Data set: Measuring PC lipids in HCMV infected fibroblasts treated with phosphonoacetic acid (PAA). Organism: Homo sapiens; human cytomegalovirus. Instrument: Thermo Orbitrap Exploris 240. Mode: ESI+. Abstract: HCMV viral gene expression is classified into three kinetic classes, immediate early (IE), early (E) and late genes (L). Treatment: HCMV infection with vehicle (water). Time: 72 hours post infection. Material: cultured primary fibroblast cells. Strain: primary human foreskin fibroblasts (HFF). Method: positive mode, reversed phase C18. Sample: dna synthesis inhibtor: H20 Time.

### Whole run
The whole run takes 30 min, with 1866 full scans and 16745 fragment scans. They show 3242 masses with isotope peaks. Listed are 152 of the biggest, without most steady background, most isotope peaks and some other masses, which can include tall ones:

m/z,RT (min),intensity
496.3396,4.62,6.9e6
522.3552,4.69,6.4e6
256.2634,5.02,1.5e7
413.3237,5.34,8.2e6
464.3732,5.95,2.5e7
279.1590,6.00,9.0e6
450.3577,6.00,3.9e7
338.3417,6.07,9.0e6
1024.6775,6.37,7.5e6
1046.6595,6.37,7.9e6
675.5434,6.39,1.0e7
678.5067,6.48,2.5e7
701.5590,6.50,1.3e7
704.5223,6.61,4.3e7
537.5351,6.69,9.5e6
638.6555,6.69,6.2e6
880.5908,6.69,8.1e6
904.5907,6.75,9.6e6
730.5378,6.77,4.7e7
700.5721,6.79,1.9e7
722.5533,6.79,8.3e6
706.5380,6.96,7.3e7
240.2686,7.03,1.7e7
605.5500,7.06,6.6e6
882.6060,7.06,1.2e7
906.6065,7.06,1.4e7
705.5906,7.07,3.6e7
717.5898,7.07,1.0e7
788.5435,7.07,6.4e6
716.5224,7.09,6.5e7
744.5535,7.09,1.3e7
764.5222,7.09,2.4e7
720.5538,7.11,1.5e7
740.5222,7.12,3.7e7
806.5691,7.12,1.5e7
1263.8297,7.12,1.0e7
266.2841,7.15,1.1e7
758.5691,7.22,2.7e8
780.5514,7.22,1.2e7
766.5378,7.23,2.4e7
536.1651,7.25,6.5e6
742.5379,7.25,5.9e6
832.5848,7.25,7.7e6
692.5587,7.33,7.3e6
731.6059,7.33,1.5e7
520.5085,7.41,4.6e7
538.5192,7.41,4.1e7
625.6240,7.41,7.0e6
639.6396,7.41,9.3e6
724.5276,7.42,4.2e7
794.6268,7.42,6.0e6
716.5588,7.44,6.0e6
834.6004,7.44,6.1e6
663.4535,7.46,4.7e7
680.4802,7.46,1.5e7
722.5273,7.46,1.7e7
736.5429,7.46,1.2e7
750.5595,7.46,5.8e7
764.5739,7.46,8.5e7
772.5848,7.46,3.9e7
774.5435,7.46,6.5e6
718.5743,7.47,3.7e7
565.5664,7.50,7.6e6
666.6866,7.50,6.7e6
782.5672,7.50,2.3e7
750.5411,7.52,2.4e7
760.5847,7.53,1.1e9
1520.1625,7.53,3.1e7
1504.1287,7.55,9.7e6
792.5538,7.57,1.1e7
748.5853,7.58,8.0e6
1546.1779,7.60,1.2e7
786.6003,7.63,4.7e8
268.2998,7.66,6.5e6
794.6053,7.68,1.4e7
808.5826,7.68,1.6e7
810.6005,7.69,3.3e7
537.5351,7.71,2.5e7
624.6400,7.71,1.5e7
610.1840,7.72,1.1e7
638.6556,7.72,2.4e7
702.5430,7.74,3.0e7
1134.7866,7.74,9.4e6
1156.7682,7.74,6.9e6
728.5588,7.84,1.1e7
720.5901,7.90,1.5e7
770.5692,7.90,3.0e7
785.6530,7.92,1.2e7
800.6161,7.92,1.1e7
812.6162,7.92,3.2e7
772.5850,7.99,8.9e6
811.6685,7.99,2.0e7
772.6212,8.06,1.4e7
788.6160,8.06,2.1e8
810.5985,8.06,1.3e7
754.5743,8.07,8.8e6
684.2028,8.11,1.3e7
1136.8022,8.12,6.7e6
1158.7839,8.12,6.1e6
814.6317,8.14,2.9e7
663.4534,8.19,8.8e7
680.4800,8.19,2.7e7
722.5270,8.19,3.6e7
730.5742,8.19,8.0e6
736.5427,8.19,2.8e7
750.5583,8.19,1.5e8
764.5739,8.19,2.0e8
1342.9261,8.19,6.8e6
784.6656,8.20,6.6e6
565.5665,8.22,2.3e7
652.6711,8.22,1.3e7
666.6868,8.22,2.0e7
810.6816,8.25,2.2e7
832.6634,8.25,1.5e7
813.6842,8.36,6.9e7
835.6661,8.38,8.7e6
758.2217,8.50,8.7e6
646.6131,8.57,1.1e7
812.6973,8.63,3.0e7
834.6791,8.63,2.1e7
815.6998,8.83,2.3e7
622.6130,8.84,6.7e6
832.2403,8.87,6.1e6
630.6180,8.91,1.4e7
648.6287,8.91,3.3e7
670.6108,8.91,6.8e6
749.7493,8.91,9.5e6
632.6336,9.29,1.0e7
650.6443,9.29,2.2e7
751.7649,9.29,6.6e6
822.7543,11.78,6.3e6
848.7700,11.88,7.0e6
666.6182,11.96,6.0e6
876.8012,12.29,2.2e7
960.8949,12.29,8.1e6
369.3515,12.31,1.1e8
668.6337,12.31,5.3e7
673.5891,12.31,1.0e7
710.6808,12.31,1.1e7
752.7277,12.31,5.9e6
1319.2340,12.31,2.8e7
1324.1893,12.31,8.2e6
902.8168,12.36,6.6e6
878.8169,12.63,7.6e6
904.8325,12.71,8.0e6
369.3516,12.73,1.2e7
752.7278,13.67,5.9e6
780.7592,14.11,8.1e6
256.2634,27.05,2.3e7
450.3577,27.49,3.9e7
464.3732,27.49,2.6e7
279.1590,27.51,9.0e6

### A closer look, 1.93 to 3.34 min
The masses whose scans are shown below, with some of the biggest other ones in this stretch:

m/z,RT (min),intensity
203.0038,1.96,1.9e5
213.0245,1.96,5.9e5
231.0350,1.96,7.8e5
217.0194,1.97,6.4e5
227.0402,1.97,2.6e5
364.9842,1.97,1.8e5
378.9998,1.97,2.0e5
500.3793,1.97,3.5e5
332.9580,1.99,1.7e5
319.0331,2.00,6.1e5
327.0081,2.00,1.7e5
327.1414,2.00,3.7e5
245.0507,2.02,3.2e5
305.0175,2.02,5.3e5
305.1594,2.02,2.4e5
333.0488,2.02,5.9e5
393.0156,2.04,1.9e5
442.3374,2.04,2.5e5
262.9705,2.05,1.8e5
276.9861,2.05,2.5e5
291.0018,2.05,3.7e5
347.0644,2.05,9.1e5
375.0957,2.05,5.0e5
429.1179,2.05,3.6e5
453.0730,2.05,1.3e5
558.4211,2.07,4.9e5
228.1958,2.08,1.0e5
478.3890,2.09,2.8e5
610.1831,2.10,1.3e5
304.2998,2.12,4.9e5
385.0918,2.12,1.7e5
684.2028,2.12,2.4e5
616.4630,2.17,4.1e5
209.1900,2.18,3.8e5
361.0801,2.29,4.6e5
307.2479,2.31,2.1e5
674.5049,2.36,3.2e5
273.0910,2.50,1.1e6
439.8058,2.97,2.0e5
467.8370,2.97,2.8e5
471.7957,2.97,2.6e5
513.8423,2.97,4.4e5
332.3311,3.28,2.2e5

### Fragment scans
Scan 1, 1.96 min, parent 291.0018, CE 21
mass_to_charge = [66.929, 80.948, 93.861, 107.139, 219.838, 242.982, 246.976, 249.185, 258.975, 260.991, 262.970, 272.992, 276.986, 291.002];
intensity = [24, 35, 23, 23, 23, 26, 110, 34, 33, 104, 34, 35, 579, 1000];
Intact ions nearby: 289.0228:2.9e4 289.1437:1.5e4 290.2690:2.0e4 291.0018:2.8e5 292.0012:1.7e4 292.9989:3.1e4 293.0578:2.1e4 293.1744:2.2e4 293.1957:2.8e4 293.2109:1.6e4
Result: Reads as inorganic or metal-containing ion. Confidence 0.80.

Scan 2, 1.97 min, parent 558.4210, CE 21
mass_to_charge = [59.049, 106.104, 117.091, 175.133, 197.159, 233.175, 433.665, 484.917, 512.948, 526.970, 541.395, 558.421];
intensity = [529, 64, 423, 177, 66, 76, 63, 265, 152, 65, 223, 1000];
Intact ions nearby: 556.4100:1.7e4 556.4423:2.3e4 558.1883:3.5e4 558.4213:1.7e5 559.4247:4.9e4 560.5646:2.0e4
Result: Likely PPG (9), CC(O)COC(C)COC(C)COC(C)COC(C)COC(C)COC(C)COC(C)COC(C)CO (C27H56O10, [M+NH4]+). Confidence 0.83. Class: Organooxygen compounds.
Possible structures for C27H56O10 [M+NH4]+ (probability):
  PPG (9), CC(O)COC(C)COC(C)COC(C)COC(C)COC(C)COC(C)COC(C)COC(C)CO: 0.83
  not listed: 0.17
Peak assignments:
  59.049 = C3H7O+
  117.091 = C6H13O2+
  175.133 = C9H19O3+
  233.175 = C12H25O4+
  541.395 = C27H57O10+ (loss of NH3)
  558.421 = C27H60NO10+ precursor

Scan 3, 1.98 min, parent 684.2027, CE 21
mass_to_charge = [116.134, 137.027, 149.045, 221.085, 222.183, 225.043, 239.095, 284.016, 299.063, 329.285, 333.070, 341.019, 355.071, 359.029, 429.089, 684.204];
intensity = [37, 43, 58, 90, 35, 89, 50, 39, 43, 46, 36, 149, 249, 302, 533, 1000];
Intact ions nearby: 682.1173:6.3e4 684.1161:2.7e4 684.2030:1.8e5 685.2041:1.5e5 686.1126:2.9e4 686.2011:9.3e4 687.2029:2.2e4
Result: Reads as siloxane background ion. Confidence 0.95.

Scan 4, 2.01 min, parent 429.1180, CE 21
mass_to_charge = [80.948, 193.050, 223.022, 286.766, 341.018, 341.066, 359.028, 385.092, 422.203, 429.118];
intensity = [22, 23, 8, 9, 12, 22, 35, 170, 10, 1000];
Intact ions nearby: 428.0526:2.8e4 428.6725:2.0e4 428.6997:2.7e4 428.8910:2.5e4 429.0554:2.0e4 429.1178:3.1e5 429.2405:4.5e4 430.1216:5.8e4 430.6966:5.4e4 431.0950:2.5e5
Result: Reads as siloxane background ion. A better scan would help confirm this. Confidence 0.93.

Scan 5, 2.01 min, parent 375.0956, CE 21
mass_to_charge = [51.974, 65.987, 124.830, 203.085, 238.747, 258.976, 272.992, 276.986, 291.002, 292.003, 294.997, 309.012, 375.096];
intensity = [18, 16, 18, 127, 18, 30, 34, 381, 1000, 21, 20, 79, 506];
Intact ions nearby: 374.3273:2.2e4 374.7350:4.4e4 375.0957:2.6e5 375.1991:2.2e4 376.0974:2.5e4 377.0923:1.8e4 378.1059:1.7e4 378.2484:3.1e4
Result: Ranked ion formulas (unconfirmed): C20H24BrO2+ 0.23. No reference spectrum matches.

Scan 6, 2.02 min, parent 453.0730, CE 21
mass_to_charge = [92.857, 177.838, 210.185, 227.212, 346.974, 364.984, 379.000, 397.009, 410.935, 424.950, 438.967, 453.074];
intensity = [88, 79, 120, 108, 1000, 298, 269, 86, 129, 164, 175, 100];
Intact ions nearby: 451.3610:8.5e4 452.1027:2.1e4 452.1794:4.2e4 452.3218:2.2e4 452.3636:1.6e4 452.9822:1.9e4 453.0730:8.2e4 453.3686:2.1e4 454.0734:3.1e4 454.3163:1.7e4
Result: Reads as inorganic or metal-containing ion. Confidence 0.80.

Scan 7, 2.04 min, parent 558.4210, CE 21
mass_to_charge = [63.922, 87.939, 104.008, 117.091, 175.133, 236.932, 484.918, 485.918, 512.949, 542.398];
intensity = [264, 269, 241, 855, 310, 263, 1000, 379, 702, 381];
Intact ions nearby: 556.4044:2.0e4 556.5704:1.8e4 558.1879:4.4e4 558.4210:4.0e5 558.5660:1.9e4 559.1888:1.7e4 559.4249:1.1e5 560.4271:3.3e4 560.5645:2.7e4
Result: Composition C27H60NO10+; not identified further. Much of the strong signal is not assigned to this ion.

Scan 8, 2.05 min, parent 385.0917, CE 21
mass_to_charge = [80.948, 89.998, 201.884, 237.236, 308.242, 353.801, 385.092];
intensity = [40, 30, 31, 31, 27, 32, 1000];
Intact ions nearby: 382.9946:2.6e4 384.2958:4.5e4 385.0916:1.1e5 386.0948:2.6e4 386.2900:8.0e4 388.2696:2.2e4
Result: Tentative composition C20H17O8+. A better scan would help confirm this.

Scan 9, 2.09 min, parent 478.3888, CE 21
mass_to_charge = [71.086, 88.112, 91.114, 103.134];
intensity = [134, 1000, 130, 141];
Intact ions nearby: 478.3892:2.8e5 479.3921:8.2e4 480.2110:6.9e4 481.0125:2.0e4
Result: Tentative composition C29H52NO4+. Confidence 0.89. Class: Steroids and steroid derivatives.
Peak assignments:
  71.086 = C5H11+
  88.112 = C5H14N+

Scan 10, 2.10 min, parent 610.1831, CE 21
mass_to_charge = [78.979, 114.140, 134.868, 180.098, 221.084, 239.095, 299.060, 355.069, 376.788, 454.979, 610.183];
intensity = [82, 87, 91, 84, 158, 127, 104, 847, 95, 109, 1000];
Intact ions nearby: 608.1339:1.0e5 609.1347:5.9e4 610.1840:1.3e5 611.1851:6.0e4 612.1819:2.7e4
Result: Reads as siloxane background ion. A better scan would help confirm this. Confidence 0.93.

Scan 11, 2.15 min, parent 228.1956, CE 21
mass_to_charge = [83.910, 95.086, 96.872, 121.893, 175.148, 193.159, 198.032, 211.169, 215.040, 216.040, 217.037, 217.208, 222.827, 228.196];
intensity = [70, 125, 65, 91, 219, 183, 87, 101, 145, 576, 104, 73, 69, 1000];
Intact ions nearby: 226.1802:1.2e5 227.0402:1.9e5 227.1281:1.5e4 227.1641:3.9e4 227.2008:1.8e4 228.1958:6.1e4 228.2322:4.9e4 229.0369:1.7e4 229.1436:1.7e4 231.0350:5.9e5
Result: Tentative composition C13H26NO2+.

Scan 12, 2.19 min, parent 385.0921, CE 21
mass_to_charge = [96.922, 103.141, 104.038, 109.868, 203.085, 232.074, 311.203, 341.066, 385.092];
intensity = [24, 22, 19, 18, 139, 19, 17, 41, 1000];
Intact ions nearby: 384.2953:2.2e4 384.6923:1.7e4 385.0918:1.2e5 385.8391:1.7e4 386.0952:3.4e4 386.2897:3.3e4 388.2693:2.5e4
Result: Tentatively O=C1OCCOC(=O)c2ccc(cc2)C(=O)OCCOC(=O)c2ccc1cc2 (C20H16O8, [M+H]+). A better scan would help confirm this. Confidence 0.57.
Possible structures for C20H16O8 [M+H]+ (probability):
  O=C1OCCOC(=O)c2ccc(cc2)C(=O)OCCOC(=O)c2ccc1cc2: 0.57
  O=C1OCCOC(=O)c2cccc(c2)C(=O)OCCOC(=O)c2cccc1c2: 0.03
  not listed: 0.40
Peak assignments:
  203.085 = C16H11+ (loss of C4H6O8)
  341.066 = C18H13O7+ (loss of C2H4O)
  385.092 = C20H17O8+ precursor

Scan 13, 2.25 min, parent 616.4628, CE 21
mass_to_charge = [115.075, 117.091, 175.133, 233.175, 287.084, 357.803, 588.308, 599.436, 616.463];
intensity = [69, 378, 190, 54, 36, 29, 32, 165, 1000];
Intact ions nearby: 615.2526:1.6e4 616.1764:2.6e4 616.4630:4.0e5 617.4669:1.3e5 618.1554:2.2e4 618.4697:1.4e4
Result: [M+NH4]+ of C30H62O11: PPG (10), CC(O)COC(C)COC(C)COC(C)COC(C)COC(C)COC(C)COC(C)COC(C)COC(C)CO, or an isomer much like it. Confidence 0.91. Class: Organooxygen compounds.
Possible structures for C30H62O11 [M+NH4]+ (probability):
  PPG (10), CC(O)COC(C)COC(C)COC(C)COC(C)COC(C)COC(C)COC(C)COC(C)COC(C)CO: 0.46
  CC(O)COC(C)COC(C)COC(C)COC(C)COCC(C)OCC(C)OCC(C)OCC(C)OCC(C)O: 0.10
  not listed: 0.44
Peak assignments:
  115.075 = C6H11O2+
  117.091 = C6H13O2+
  175.133 = C9H19O3+
  233.175 = C12H25O4+
  599.436 = C30H63O11+ (loss of NH3)
  616.463 = C30H66NO11+ precursor

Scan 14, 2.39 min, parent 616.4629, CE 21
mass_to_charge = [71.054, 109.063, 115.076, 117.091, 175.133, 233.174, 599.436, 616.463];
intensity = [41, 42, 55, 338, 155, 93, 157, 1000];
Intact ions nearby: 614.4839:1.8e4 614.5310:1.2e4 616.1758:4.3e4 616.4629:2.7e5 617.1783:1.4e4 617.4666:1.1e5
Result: [M+NH4]+ of C30H62O11: PPG (10), CC(O)COC(C)COC(C)COC(C)COC(C)COC(C)COC(C)COC(C)COC(C)COC(C)CO, or an isomer much like it. Confidence 0.91. Class: Organooxygen compounds.
Possible structures for C30H62O11 [M+NH4]+ (probability):
  PPG (10), CC(O)COC(C)COC(C)COC(C)COC(C)COC(C)COC(C)COC(C)COC(C)COC(C)CO: 0.46
  CC(O)COC(C)COC(C)COC(C)COC(C)COCC(C)OCC(C)OCC(C)OCC(C)OCC(C)O: 0.10
  not listed: 0.44
Peak assignments:
  115.076 = C6H11O2+
  117.091 = C6H13O2+
  175.133 = C9H19O3+
  233.174 = C12H25O4+
  599.436 = C30H63O11+ (loss of NH3)
  616.463 = C30H66NO11+ precursor

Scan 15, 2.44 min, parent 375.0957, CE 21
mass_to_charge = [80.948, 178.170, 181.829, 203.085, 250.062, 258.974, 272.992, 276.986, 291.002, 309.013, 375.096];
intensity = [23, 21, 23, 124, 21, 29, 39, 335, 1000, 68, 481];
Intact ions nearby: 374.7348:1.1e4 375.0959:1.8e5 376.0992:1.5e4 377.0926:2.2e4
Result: Ranked ion formulas (unconfirmed): C20H24BrO2+ 0.18. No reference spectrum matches.

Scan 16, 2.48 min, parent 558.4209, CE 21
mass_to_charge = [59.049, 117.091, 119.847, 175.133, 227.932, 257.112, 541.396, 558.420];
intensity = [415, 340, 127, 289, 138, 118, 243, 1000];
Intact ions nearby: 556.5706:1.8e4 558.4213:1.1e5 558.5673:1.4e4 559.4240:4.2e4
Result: Likely PPG (9), CC(O)COC(C)COC(C)COC(C)COC(C)COC(C)COC(C)COC(C)COC(C)CO (C27H56O10, [M+NH4]+). Confidence 0.82. Class: Organooxygen compounds.
Possible structures for C27H56O10 [M+NH4]+ (probability):
  PPG (9), CC(O)COC(C)COC(C)COC(C)COC(C)COC(C)COC(C)COC(C)COC(C)CO: 0.82
  not listed: 0.18
Peak assignments:
  59.049 = C3H7O+
  117.091 = C6H13O2+
  175.133 = C9H19O3+
  558.420 = C27H60NO10+ precursor

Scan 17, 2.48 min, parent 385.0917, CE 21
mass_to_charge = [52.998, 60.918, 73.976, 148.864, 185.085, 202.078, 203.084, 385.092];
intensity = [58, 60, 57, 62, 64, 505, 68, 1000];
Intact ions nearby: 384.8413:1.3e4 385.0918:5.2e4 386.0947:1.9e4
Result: Tentatively O=C1OCCOC(=O)c2ccc(cc2)C(=O)OCCOC(=O)c2ccc1cc2 (C20H16O8, [M+H]+). A better scan would help confirm this. Confidence 0.57.
Possible structures for C20H16O8 [M+H]+ (probability):
  O=C1OCCOC(=O)c2ccc(cc2)C(=O)OCCOC(=O)c2ccc1cc2: 0.57
  O=C1OCCOC(=O)c2cccc(c2)C(=O)OCCOC(=O)c2cccc1c2: 0.03
  not listed: 0.40
Peak assignments:
  202.078 = C16H10+•
  385.092 = C20H17O8+ precursor

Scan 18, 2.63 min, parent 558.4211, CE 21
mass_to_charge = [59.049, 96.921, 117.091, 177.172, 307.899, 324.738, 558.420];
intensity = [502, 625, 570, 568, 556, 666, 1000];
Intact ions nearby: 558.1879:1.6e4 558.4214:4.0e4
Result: Composition C27H60NO10+; not identified further. A better scan would help confirm this. Much of the strong signal is not assigned to this ion.

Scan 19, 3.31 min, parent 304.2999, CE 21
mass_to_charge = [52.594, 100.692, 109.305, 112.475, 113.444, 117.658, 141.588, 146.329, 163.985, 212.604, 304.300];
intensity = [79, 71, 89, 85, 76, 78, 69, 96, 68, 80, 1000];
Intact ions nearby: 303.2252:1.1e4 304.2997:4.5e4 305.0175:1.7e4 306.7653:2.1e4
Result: Tentative composition C21H38N+. A better scan would help confirm this.

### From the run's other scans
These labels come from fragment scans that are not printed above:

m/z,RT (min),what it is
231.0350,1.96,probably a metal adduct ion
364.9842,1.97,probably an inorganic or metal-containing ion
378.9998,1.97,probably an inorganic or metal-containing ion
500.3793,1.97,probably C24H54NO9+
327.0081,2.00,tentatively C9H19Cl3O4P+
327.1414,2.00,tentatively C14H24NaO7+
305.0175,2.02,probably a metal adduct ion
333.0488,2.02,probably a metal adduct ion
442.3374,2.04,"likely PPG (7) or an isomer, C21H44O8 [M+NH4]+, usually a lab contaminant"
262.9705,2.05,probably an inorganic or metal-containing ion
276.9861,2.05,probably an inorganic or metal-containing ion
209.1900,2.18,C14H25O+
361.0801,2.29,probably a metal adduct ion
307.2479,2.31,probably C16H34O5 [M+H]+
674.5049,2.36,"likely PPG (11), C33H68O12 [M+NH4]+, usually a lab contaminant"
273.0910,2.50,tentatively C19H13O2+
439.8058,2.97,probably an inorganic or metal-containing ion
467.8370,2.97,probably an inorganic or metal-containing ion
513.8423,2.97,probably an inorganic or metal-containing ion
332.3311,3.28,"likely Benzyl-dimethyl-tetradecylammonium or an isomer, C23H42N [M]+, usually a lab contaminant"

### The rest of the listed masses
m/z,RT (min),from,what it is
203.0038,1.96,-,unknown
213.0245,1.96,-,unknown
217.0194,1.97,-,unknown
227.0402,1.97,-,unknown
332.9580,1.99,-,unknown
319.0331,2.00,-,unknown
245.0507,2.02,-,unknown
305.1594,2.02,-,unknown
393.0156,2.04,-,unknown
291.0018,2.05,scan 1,probably an inorganic or metal-containing ion
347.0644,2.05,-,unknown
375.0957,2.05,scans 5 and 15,unknown
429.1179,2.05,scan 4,probably a siloxane background ion
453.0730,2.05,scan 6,probably an inorganic or metal-containing ion
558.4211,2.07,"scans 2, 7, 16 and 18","likely PPG (9), C27H56O10 [M+NH4]+, usually a lab contaminant"
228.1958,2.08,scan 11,tentatively C13H26NO2+
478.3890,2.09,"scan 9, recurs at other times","tentatively C29H52NO4+ (perhaps background, or a peak's tail)"
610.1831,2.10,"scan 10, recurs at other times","probably a siloxane background ion (perhaps background, or a peak's tail)"
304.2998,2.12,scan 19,tentatively C21H38N+
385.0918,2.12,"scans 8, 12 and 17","tentatively O=C1OCCOC(=O)c2ccc(cc2)C(=O)OCCOC(=O)c2ccc1cc2, C20H16O8 [M+H]+, usually a lab contaminant"
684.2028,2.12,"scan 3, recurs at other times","probably a siloxane background ion (perhaps background, or a peak's tail)"
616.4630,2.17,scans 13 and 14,"PPG (10) or an isomer, C30H62O11 [M+NH4]+, usually a lab contaminant"
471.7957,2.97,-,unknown